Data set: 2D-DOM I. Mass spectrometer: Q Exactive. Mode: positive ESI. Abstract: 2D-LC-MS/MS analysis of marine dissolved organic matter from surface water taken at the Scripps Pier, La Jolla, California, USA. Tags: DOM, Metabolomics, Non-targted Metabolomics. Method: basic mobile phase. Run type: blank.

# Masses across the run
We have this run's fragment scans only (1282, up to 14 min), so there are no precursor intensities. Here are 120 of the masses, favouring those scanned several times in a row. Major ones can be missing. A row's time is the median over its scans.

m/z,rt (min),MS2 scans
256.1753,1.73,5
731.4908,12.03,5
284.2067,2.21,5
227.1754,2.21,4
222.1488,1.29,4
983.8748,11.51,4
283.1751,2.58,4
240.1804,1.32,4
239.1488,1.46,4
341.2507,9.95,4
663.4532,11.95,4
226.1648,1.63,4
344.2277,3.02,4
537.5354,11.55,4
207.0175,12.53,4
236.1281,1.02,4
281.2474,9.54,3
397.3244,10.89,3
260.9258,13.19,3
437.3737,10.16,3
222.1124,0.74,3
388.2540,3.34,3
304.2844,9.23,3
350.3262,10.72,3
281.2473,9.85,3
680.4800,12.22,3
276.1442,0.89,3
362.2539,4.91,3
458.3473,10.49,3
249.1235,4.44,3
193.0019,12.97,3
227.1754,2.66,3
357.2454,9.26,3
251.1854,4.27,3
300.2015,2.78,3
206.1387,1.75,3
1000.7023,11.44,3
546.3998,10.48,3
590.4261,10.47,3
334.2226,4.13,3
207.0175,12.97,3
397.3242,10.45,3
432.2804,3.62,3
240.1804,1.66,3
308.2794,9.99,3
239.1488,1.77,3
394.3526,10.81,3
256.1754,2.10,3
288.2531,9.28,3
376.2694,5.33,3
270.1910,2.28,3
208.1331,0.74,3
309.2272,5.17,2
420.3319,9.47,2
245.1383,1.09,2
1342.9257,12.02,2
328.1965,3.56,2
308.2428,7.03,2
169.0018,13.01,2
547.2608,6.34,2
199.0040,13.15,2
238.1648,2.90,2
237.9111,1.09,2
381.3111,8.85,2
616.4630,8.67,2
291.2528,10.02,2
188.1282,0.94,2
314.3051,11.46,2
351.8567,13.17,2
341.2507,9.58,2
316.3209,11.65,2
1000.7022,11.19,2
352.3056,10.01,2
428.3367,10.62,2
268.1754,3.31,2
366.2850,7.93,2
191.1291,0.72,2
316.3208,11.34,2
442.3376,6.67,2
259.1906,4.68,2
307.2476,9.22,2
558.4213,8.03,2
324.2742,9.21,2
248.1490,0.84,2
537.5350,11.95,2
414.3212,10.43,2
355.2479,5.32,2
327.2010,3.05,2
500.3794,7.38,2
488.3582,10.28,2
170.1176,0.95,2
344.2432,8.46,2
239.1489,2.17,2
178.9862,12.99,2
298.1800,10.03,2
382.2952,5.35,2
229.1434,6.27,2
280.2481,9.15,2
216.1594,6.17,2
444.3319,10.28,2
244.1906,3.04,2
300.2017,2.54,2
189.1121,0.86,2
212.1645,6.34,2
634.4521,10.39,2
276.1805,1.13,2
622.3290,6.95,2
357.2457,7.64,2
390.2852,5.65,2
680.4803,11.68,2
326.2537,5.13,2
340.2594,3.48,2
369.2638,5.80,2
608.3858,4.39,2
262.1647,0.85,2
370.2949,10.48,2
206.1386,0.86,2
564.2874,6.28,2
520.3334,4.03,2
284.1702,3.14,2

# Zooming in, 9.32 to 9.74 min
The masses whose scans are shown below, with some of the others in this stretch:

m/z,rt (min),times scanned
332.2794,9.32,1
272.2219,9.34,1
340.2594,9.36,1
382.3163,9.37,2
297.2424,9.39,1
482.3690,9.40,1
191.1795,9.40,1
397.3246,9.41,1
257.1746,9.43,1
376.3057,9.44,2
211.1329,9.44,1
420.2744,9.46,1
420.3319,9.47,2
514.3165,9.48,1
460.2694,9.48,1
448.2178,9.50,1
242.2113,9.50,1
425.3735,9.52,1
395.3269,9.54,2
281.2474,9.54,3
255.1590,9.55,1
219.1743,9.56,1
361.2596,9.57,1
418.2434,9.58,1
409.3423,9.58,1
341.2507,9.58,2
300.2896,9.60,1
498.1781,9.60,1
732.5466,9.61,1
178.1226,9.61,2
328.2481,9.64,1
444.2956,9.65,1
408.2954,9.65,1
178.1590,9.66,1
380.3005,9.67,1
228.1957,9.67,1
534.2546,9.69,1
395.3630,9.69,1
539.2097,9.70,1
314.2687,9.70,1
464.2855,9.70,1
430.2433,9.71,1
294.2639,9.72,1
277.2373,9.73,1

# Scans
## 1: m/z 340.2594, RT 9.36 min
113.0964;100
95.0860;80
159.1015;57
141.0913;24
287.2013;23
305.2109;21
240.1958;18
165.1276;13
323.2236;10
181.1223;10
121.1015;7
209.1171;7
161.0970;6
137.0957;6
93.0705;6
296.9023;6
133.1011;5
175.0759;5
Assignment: Formula candidates: C18H34N3O3+, score 0.51. Top candidate: [M+H]+ of C18H33N3O3. Assuming C18H34N3O3+: peaks explained: 240.1958 C14H26NO2+, 209.1171 C12H17O3+, 181.1223 C11H17O2+, 175.0759 C11H11O2+, 165.1276 C11H17O+, 161.0970 C11H13O+, 159.1015 C8H15O3+, 141.0913 C8H13O2+, 137.0957 C9H13O+, 133.1011 C10H13+, 121.1015 C9H13+, 113.0964 C7H13O+, 95.0860 C7H11+, 93.0705 C7H9+. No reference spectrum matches.

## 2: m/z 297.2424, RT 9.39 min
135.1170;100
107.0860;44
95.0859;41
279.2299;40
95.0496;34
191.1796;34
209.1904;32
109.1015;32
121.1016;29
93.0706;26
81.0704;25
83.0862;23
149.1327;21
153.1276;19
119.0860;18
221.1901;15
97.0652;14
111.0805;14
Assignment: Ion formula C18H33O3+; adduct and structure open. (p = 1.00).
Peaks: 81.0704 = C6H9+; 83.0862 = C6H11+; 93.0706 = C7H9+; 95.0496 = C6H7O+; 95.0859 = C7H11+; 97.0652 = C6H9O+; 107.0860 = C8H11+; 109.1015 = C8H13+; 111.0805 = C7H11O+; 119.0860 = C9H11+; 121.1016 = C9H13+; 135.1170 = C10H15+; 149.1327 = C11H17+; 153.1276 = C10H17O+; 191.1796 = C14H23+; 209.1904 = C14H25O+ (C4H8O2 lost); 221.1901 = C15H25O+ (C3H8O2 lost)

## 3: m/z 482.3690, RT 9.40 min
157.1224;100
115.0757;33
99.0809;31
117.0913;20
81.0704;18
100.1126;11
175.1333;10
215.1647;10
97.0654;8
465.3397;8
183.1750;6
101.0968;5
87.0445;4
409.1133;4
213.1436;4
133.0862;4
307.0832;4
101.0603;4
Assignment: C24H52NO8+; most likely C24H48O8 as [M+NH4]+. No structure assigned. (p = 0.97).
Structure candidates for C24H48O8 [M+NH4]+, most likely first: 16% C=CCOCC(C)OCC(C)OCC(C)OCC(C)OCC(C)OCC(C)OCC(C)O (in silico); 5% 1,5,9,13,17,21,25,29-octaoxacyclodotriacontane, C1COCCCOCCCOCCCOCCCOCCCOCCCOCCCOC1; 5% CCC(C)(C)C(=O)OCCCOCCCOCCCOCCCOCCCOCCCO; 74% not listed
Peaks: 81.0704 = C6H9+; 87.0445 = C4H7O2+; 97.0654 = C6H9O+; 99.0809 = C6H11O+; 101.0968 = C6H13O+; 115.0757 = C6H11O2+; 117.0913 = C6H13O2+; 157.1224 = C9H17O2+; 175.1333 = C9H19O3+; 183.1750 = C12H23O+; 215.1647 = C12H23O3+

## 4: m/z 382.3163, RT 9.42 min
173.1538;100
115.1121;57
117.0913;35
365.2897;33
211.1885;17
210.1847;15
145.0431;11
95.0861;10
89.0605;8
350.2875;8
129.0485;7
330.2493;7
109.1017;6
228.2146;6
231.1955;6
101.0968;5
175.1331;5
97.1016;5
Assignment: C19H44NO6+; most likely C19H40O6 as [M+NH4]+. No structure assigned. (p = 0.94).
Structure candidates for C19H40O6 [M+NH4]+, most likely first: 47% 5,8,11,14-tetramethyl-4,7,10,13,16-pentaoxaicosan-2-ol, CCCCOCC(C)OCC(C)OCC(C)OCC(C)OCC(C)O; 11% CCCCOC(C)COC(C)COC(C)COC(C)COC(C)CO; 9% CC(C)COC(C)COC(C)COC(C)COC(C)COC(C)CO; 33% not listed
Peaks: 89.0605 = C4H9O2+; 95.0861 = C7H11+; 97.1016 = C7H13+; 101.0968 = C6H13O+; 109.1017 = C8H13+; 115.1121 = C7H15O+; 117.0913 = C6H13O2+; 173.1538 = C10H21O2+; 175.1331 = C9H19O3+; 365.2897 = C19H41O6+ (NH3 lost)

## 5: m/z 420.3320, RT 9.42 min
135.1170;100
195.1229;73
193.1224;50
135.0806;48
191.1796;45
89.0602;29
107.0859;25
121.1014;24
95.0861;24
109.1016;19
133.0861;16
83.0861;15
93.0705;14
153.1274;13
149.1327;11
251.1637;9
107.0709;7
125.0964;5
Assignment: C22H46NO6+; most likely C22H42O6 as [M+NH4]+. No structure assigned. (p = 0.89).
Peaks: 83.0861 = C6H11+; 93.0705 = C7H9+; 95.0861 = C7H11+; 107.0709 = C4H11O3+; 107.0859 = C8H11+; 109.1016 = C8H13+; 121.1014 = C9H13+; 125.0964 = C8H13O+; 135.0806 = C9H11O+; 135.1170 = C10H15+; 149.1327 = C11H17+; 153.1274 = C10H17O+; 191.1796 = C14H23+; 193.1224 = C12H17O2+; 195.1229 = C8H19O5+

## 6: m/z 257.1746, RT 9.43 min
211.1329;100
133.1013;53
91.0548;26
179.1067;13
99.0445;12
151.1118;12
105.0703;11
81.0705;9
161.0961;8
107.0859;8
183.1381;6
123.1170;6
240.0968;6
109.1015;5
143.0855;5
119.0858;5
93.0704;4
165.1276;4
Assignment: Ion formula C14H25O4+; adduct and structure open. (p = 1.00).
Peaks: 81.0705 = C6H9+; 91.0548 = C7H7+; 93.0704 = C7H9+; 99.0445 = C5H7O2+; 105.0703 = C8H9+; 107.0859 = C8H11+; 109.1015 = C8H13+; 119.0858 = C9H11+; 123.1170 = C9H15+; 133.1013 = C10H13+; 143.0855 = C11H11+; 151.1118 = C10H15O+; 161.0961 = C11H13O+; 165.1276 = C11H17O+ (C3H8O3 lost); 179.1067 = C11H15O2+; 183.1381 = C11H19O2+ (C3H6O2 lost); 211.1329 = C12H19O3+ (C2H6O lost)

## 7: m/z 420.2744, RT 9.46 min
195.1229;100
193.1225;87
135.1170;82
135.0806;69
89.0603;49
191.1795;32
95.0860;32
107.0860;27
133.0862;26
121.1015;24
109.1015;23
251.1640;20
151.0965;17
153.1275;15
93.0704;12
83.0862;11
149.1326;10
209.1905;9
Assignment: Ion formula C24H38NO5+; adduct and structure open. (p = 1.00). Class: Benzene and substituted derivatives.
Peaks: 83.0862 = C6H11+; 93.0704 = C7H9+; 95.0860 = C7H11+; 107.0860 = C8H11+; 109.1015 = C8H13+; 121.1015 = C9H13+; 135.0806 = C9H11O+; 135.1170 = C10H15+; 149.1326 = C11H17+; 151.0965 = C6H15O4+; 153.1275 = C10H17O+; 191.1795 = C14H23+; 193.1225 = C12H17O2+; 195.1229 = C8H19O5+; 209.1905 = C14H25O+; 251.1640 = C15H23O3+

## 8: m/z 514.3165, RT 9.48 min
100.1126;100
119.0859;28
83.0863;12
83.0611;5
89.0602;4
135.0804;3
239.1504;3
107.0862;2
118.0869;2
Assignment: Tentative composition C30H44NO6+. (p = 0.81).
Peaks: 83.0863 = C6H11+; 100.1126 = C6H14N+; 119.0859 = C9H11+

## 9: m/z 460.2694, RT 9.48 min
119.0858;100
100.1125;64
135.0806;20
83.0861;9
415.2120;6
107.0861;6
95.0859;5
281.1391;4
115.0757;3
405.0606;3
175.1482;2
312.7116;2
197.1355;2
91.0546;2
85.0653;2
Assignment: Formula only (level 4): ion C26H38NO6+; adduct uncertain.
Peaks: 83.0861 = C6H11+; 95.0859 = C7H11+; 100.1125 = C6H14N+; 107.0861 = C8H11+; 119.0858 = C9H11+; 135.0806 = C9H11O+; 281.1391 = C15H21O5+; 415.2120 = C24H31O6+ (C2H7N lost)

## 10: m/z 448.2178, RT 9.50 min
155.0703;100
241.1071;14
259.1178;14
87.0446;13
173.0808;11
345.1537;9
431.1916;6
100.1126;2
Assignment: Tentatively CC1CC(=O)OC(C)CC(=O)OC(C)CC(=O)OC(C)CC(=O)OC(C)CC(=O)O1 (C20H30O10, [M+NH4]+). (p = 0.66).
Structure candidates for C20H30O10 [M+NH4]+, most likely first: 66% CC1CC(=O)OC(C)CC(=O)OC(C)CC(=O)OC(C)CC(=O)OC(C)CC(=O)O1; 3% CCC1OC(=O)C(CC)OC(=O)C(CC)OC(=O)C(CC)OC(=O)C(CC)OC1=O; 31% not listed
Peaks: 87.0446 = C4H7O2+; 155.0703 = C8H11O3+; 173.0808 = C8H13O4+; 241.1071 = C12H17O5+; 259.1178 = C12H19O6+; 431.1916 = C20H31O10+ (NH3 lost)

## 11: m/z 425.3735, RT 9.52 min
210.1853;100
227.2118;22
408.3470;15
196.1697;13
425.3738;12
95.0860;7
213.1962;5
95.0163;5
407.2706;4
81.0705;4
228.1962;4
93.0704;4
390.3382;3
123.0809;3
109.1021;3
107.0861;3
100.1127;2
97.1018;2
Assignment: Tentative composition C25H49N2O3+. (p = 0.83).
Peaks: 95.0860 = C7H11+; 196.1697 = C12H22NO+; 210.1853 = C13H24NO+; 213.1962 = C12H25N2O+; 227.2118 = C13H27N2O+; 408.3470 = C25H46NO3+ (NH3 lost); 425.3738 = precursor

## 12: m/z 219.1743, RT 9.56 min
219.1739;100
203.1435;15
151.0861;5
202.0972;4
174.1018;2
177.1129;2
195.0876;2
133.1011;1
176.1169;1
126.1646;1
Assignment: Ion formula C15H23O+; adduct and structure open. (p = 0.90).
Structure candidates for C15H22O [M+H]+, most likely first: 5% 2,3-ditert-butyl-5H-cyclopenta[b]furan, CC(C)(C)c1oc2c(c1C(C)(C)C)=CCC=2; 5% 2-[1-methyl-2,4-bis(prop-1-en-2-yl)cyclohexyl]ethenone, C=C(C)C1CCC(C)(C=C=O)C(C(=C)C)C1; 3% C=C(C)C1CCC2(C)C3C=CC(C)(O)C2C13 (in silico); 87% not listed
Peaks: 133.1011 = C10H13+ (C5H10O lost); 203.1435 = C14H19O+ (CH4 lost); 219.1739 = precursor

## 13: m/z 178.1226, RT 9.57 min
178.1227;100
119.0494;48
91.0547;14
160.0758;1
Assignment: Ion formula C11H16NO+; adduct and structure open. (p = 0.99).
Structure candidates for C11H16NO [M]+, most likely first: 19% trimethyl(phenacyl)azanium, C[N+](C)(C)CC(=O)c1ccccc1; 6% [(E)-2-(4-hydroxyphenyl)ethenyl]-trimethylazanium, C[N+](C)(C)C=Cc1ccc(O)cc1; 6% trimethyl-(4-methylbenzoyl)azanium, Cc1ccc(C(=O)[N+](C)(C)C)cc1; 4% (2-formylphenyl)methyl-trimethylazanium, C[N+](C)(C)Cc1ccccc1C=O; 65% not listed
Peaks: 91.0547 = C7H7+ (C4H9NO lost); 119.0494 = C8H7O+ (C3H9N lost); 178.1227 = precursor

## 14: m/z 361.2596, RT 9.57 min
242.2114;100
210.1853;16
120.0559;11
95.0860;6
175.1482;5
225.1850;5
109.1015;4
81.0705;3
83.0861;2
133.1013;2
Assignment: Formula candidates: C20H33N4O2+, score 0.77. Assuming C20H33N4O2+: peaks explained: 242.2114 C14H28NO2+, 225.1850 C14H25O2+, 210.1853 C13H24NO+, 175.1482 C13H19+, 120.0559 C6H6N3+, 109.1015 C8H13+, 95.0860 C7H11+. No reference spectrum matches.

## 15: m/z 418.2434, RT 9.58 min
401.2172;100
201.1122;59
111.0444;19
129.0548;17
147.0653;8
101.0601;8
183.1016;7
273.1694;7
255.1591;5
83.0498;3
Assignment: Ion formula C20H36NO8+; adduct and structure open. (p = 1.00). Class: Carboxylic acids and derivatives.
Peaks: 101.0601 = C5H9O2+; 111.0444 = C6H7O2+; 129.0548 = C6H9O3+; 147.0653 = C6H11O4+; 183.1016 = C10H15O3+; 201.1122 = C10H17O4+; 255.1591 = C14H23O4+; 273.1694 = C14H25O5+; 401.2172 = C20H33O8+ (NH3 lost)

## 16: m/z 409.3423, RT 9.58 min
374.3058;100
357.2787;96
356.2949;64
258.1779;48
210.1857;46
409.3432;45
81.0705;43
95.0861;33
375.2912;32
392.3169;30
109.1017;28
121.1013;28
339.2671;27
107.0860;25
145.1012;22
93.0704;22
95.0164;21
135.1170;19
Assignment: Tentative composition C24H45N2O3+. (p = 0.81).
Peaks: 81.0705 = C6H9+; 93.0704 = C7H9+; 95.0861 = C7H11+; 107.0860 = C8H11+; 109.1017 = C8H13+; 121.1013 = C9H13+; 135.1170 = C10H15+; 145.1012 = C11H13+; 210.1857 = C13H24NO+; 356.2949 = C24H38NO+ (2 H2O + NH3 lost); 374.3058 = C24H40NO2+ (H2O + NH3 lost); 392.3169 = C24H42NO3+ (NH3 lost); 409.3432 = precursor

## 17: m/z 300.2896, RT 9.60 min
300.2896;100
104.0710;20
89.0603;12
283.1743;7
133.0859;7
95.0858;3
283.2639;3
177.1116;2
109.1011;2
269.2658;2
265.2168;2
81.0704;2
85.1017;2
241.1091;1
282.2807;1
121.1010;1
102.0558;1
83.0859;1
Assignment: C18H38NO2+; most likely C18H37NO2 as [M+H]+. No structure assigned. (p = 0.75).
Peaks: 81.0704 = C6H9+; 83.0859 = C6H11+; 85.1017 = C6H13+; 95.0858 = C7H11+; 102.0558 = C4H8NO2+; 104.0710 = C4H10NO2+; 109.1011 = C8H13+; 121.1010 = C9H13+; 282.2807 = C18H36NO+ (H2O lost); 283.2639 = C18H35O2+ (NH3 lost); 300.2896 = precursor

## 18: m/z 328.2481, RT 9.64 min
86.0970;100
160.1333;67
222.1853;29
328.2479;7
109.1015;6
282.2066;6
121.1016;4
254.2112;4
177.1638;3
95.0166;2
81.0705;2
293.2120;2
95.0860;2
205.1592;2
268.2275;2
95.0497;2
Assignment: Ion formula C18H34NO4+; adduct and structure open. (p = 0.93).
Peaks: 86.0970 = C5H12N+; 109.1015 = C8H13+; 121.1016 = C9H13+; 160.1333 = C8H18NO2+; 222.1853 = C14H24NO+; 282.2066 = C16H28NO3+ (C2H6O lost); 328.2479 = precursor

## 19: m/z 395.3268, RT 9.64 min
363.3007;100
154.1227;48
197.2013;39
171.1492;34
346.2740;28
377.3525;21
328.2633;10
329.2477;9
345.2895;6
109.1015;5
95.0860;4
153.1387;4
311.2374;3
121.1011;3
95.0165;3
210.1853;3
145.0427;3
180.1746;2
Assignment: C23H43N2O3+; most likely C23H42N2O3 as [M+H]+. No structure assigned. (p = 0.77).
Peaks: 95.0860 = C7H11+; 109.1015 = C8H13+; 154.1227 = C9H16NO+; 171.1492 = C9H19N2O+; 197.2013 = C12H25N2+; 328.2633 = C22H34NO+; 346.2740 = C22H36NO2+; 363.3007 = C22H39N2O2+ (CH4O lost)

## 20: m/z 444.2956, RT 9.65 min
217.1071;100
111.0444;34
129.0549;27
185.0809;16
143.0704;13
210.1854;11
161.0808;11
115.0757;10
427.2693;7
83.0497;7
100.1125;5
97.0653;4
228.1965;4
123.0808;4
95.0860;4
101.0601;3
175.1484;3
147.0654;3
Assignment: Ion formula C23H42NO7+; adduct and structure open. (p = 0.97).
Peaks: 83.0497 = C5H7O+; 97.0653 = C6H9O+; 111.0444 = C6H7O2+; 115.0757 = C6H11O2+; 129.0549 = C6H9O3+; 143.0704 = C7H11O3+; 161.0808 = C7H13O4+; 185.0809 = C9H13O4+; 210.1854 = C13H24NO+; 217.1071 = C10H17O5+; 228.1965 = C13H26NO2+; 427.2693 = C23H39O7+ (NH3 lost)

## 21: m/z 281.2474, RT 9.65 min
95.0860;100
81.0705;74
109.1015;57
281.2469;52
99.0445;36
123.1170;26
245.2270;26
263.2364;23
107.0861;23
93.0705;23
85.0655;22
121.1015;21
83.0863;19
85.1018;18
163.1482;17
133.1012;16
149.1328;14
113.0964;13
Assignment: Ion formula C18H33O2+; adduct and structure open. (p = 1.00). Class: Fatty Acyls.
Peaks: 81.0705 = C6H9+; 83.0863 = C6H11+; 85.0655 = C5H9O+; 85.1018 = C6H13+; 93.0705 = C7H9+; 95.0860 = C7H11+; 99.0445 = C5H7O2+; 107.0861 = C8H11+; 109.1015 = C8H13+; 113.0964 = C7H13O+; 121.1015 = C9H13+; 123.1170 = C9H15+; 133.1012 = C10H13+; 149.1328 = C11H17+; 163.1482 = C12H19+; 245.2270 = C18H29+ (2 H2O lost); 281.2469 = precursor

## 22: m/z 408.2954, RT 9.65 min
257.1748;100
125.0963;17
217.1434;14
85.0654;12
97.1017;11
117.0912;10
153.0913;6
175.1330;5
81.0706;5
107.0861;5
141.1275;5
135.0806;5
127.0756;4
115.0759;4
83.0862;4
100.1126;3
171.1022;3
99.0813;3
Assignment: Formula candidates: C20H42NO7+, score 0.59. Top candidate: [M+NH4]+ of C20H38O7. Assuming C20H42NO7+: fragment formulas: 217.1434 C11H21O4+, 175.1330 C9H19O3+, 153.0913 C9H13O2+, 141.1275 C9H17O+, 135.0806 C9H11O+, 127.0756 C7H11O2+, 125.0963 C8H13O+, 117.0912 C6H13O2+, 107.0861 C8H11+, 97.1017 C7H13+, 85.0654 C5H9O+, 81.0706 C6H9+. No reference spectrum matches.

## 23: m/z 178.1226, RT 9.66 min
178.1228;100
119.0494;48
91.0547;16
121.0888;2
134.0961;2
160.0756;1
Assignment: Ion formula C11H16NO+; adduct and structure open. (p = 1.00).
Structure candidates for C11H16NO [M]+, most likely first: 12% [(E)-2-(4-hydroxyphenyl)ethenyl]-trimethylazanium, C[N+](C)(C)C=Cc1ccc(O)cc1; 10% trimethyl(phenacyl)azanium, C[N+](C)(C)CC(=O)c1ccccc1; 6% trimethyl-(4-methylbenzoyl)azanium, Cc1ccc(C(=O)[N+](C)(C)C)cc1; 5% (2-formylphenyl)methyl-trimethylazanium, C[N+](C)(C)Cc1ccccc1C=O; 67% not listed
Peaks: 91.0547 = C7H7+ (C4H9NO lost); 119.0494 = C8H7O+ (C3H9N lost); 178.1228 = precursor

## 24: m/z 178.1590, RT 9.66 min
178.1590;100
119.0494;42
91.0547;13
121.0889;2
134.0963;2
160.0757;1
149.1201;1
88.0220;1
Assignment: Tentative composition C12H20N+.

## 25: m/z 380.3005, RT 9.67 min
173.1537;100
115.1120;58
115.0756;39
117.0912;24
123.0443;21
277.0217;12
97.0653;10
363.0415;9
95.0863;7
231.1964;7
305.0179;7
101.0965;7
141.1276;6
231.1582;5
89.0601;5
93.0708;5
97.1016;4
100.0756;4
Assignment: Tentative composition C19H42NO6+. (p = 0.64).
Peaks: 89.0601 = C4H9O2+; 93.0708 = C7H9+; 95.0863 = C7H11+; 97.0653 = C6H9O+; 97.1016 = C7H13+; 101.0965 = C6H13O+; 115.0756 = C6H11O2+; 115.1120 = C7H15O+; 117.0912 = C6H13O2+; 123.0443 = C7H7O2+; 141.1276 = C9H17O+; 173.1537 = C10H21O2+; 231.1964 = C13H27O3+

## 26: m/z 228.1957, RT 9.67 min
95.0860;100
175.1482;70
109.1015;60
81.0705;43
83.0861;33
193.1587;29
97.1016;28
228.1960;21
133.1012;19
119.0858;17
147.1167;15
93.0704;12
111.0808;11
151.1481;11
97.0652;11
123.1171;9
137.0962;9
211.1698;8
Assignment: Ion formula C13H26NO2+; adduct and structure open. (p = 1.00). Class: Fatty Acyls.
Peaks: 81.0705 = C6H9+; 83.0861 = C6H11+; 93.0704 = C7H9+; 95.0860 = C7H11+; 97.0652 = C6H9O+; 97.1016 = C7H13+; 109.1015 = C8H13+; 111.0808 = C7H11O+; 119.0858 = C9H11+; 123.1171 = C9H15+; 133.1012 = C10H13+; 147.1167 = C11H15+; 151.1481 = C11H19+ (C2H7NO2 lost); 175.1482 = C13H19+ (2 H2O + NH3 lost); 193.1587 = C13H21O+ (H2O + NH3 lost); 211.1698 = C13H23O2+ (NH3 lost); 228.1960 = precursor

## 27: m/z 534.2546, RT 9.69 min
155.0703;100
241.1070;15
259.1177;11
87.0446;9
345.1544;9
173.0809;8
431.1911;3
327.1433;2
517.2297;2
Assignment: Tentatively CC1CC(=O)OC(C)CC(=O)OC(C)CC(=O)OC(C)CC(=O)OC(C)CC(=O)OC(C)CC(=O)O1 (C24H36O12, [M+NH4]+). (p = 0.61).
Structure candidates for C24H36O12 [M+NH4]+, most likely first: 61% CC1CC(=O)OC(C)CC(=O)OC(C)CC(=O)OC(C)CC(=O)OC(C)CC(=O)OC(C)CC(=O)O1; 9% CCC1OC(=O)C(CC)OC(=O)C(CC)OC(=O)C(CC)OC(=O)C(CC)OC(=O)C(CC)OC1=O; 30% not listed
Peaks: 87.0446 = C4H7O2+; 155.0703 = C8H11O3+; 173.0809 = C8H13O4+; 241.1070 = C12H17O5+; 259.1177 = C12H19O6+; 345.1544 = C16H25O8+

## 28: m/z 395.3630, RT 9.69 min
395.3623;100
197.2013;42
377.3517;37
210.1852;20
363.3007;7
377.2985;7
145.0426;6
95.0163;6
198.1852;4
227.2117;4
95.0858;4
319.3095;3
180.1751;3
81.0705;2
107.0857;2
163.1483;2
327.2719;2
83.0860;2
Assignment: Ion formula C24H47N2O2+; adduct and structure open. (p = 0.91).
Peaks: 81.0705 = C6H9+; 83.0860 = C6H11+; 95.0858 = C7H11+; 107.0857 = C8H11+; 163.1483 = C12H19+; 180.1751 = C12H22N+; 197.2013 = C12H25N2+; 198.1852 = C12H24NO+; 210.1852 = C13H24NO+; 227.2117 = C13H27N2O+; 395.3623 = precursor

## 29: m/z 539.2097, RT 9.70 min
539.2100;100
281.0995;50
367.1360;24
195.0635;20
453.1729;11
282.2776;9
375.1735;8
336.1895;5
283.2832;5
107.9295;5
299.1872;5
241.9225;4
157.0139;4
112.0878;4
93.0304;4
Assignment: Comes out with scan 27, and together they fit one molecule, C24H36O12, as [M+NH4]+ there and [M+Na]+ here. So this ion is probably C24H36NaO12+.
Peaks: 93.0304 = C4H6NaO+; 157.0139 = C6H5O5+; 195.0635 = C8H12NaO4+; 281.0995 = C12H18NaO6+; 453.1729 = C20H30NaO10+ (C4H6O2 lost); 539.2100 = precursor

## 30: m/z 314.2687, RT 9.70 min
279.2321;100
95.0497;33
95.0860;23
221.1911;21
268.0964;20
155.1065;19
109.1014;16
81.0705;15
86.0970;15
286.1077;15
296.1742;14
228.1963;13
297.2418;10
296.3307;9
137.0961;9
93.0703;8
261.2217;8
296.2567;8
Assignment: C18H36NO3+; most likely C18H32O3 as [M+NH4]+. No structure assigned. (p = 0.93).
Structure candidates for C18H32O3 [M+NH4]+, most likely first: 4% CCCCCCCCCCC(=O)CCC(=O)CCC(C)=O (in silico); 3% octadecane-3,6,9-trione, CCCCCCCCCC(=O)CCC(=O)CCC(=O)CC; 3% 15,15-dimethylhexadecane-2,5,13-trione, CC(=O)CCC(=O)CCCCCCCC(=O)CC(C)(C)C; 90% not listed
Peaks: 81.0705 = C6H9+; 93.0703 = C7H9+; 95.0497 = C6H7O+; 95.0860 = C7H11+; 109.1014 = C8H13+; 137.0961 = C9H13O+; 155.1065 = C9H15O2+; 221.1911 = C15H25O+; 228.1963 = C13H26NO2+ (C5H10O lost); 261.2217 = C18H29O+ (2 H2O + NH3 lost); 279.2321 = C18H31O2+ (H2O + NH3 lost)

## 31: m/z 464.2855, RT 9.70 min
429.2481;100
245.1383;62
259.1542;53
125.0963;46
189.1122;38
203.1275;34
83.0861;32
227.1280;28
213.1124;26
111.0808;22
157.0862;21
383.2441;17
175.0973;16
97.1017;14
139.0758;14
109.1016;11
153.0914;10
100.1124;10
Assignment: C22H42NO9+; most likely C22H38O9 as [M+NH4]+. No structure assigned. (p = 0.95).
Structure candidates for C22H38O9 [M+NH4]+, most likely first: 5% COC(=O)CCCCCCCC(=O)OCC(O)COC(=O)CCCCCCCC(=O)O (in silico); 4% COC(=O)CCCCCCCC(=O)OC(CO)COC(=O)CCCCCCCC(=O)O (in silico); 4% COC(=O)CCCCCCCC(=O)OCC(CO)OC(=O)CCCCCCCC(=O)O (in silico); 87% not listed
Peaks: 83.0861 = C6H11+; 97.1017 = C7H13+; 109.1016 = C8H13+; 111.0808 = C7H11O+; 125.0963 = C8H13O+; 139.0758 = C8H11O2+; 153.0914 = C9H13O2+; 157.0862 = C8H13O3+; 175.0973 = C8H15O4+; 189.1122 = C9H17O4+; 203.1275 = C10H19O4+; 213.1124 = C11H17O4+; 227.1280 = C12H19O4+; 245.1383 = C12H21O5+; 259.1542 = C13H23O5+; 383.2441 = C21H35O6+; 429.2481 = C22H37O8+ (H2O + NH3 lost)

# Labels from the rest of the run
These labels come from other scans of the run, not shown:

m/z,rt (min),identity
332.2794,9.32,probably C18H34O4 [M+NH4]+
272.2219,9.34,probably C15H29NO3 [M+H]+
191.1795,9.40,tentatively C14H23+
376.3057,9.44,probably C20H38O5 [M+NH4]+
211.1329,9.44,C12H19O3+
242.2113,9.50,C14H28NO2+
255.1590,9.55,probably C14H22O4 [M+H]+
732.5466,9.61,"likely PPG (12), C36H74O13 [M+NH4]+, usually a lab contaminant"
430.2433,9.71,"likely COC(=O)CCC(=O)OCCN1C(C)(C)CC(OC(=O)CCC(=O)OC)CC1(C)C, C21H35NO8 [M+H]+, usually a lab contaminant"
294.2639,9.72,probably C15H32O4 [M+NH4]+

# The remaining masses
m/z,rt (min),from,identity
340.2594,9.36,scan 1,not assigned
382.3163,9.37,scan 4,probably C19H40O6 [M+NH4]+
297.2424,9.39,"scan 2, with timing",probably [M+H-H2O]+ of the molecule that gives 332.2794 (C18H34O4)
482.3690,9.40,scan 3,probably C24H48O8 [M+NH4]+
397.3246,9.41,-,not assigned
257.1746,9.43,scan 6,C14H25O4+
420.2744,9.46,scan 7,C24H38NO5+
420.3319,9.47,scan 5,probably C22H42O6 [M+NH4]+
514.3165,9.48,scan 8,tentatively C30H44NO6+
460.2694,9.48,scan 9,C26H38NO6+
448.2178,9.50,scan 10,"tentatively CC1CC(=O)OC(C)CC(=O)OC(C)CC(=O)OC(C)CC(=O)OC(C)CC(=O)O1, C20H30O10 [M+NH4]+, usually a lab contaminant"
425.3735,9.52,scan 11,tentatively C25H49N2O3+
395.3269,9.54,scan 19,probably C23H42N2O3 [M+H]+
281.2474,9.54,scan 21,C18H33O2+
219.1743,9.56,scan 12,C15H23O+
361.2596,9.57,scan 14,not assigned
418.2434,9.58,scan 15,C20H36NO8+
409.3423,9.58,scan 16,tentatively C24H45N2O3+
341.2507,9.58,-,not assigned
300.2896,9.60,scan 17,probably C18H37NO2 [M+H]+
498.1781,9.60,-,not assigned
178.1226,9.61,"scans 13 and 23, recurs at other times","C11H16NO+ (perhaps background, or a peak's tail)"
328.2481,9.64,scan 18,C18H34NO4+
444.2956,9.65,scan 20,C23H42NO7+
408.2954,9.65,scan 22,not assigned
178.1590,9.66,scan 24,tentatively C12H20N+
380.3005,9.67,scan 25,tentatively C19H42NO6+
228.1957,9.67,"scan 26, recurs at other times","C13H26NO2+ (perhaps background, or a peak's tail)"
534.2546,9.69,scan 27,"tentatively CC1CC(=O)OC(C)CC(=O)OC(C)CC(=O)OC(C)CC(=O)OC(C)CC(=O)OC(C)CC(=O)O1, C24H36O12 [M+NH4]+, usually a lab contaminant"
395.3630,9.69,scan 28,C24H47N2O2+
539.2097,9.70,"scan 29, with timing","probably [M+Na]+ of the molecule that gives 534.2546 (C24H36O12), usually a lab contaminant"
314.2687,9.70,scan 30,probably C18H32O3 [M+NH4]+
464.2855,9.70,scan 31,probably C22H38O9 [M+NH4]+
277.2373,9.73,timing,probably [M+H]+ of the molecule that gives 294.2639 (C15H32O4)

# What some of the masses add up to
- At 9.32 min, 2 masses probably come from one molecule, C18H34O4: 332.2794 [M+NH4]+ and 297.2424 [M+H-H2O]+.
- At 9.69 min, 2 masses probably come from one molecule, tentatively CC1CC(=O)OC(C)CC(=O)OC(C)CC(=O)OC(C)CC(=O)OC(C)CC(=O)OC(C)CC(=O)O1 (C24H36O12), usually a lab contaminant: 534.2546 [M+NH4]+ and 539.2097 [M+Na]+.
- At 9.72 min, 2 masses probably come from one molecule, C15H32O4: 294.2639 [M+NH4]+ and 277.2373 [M+H]+.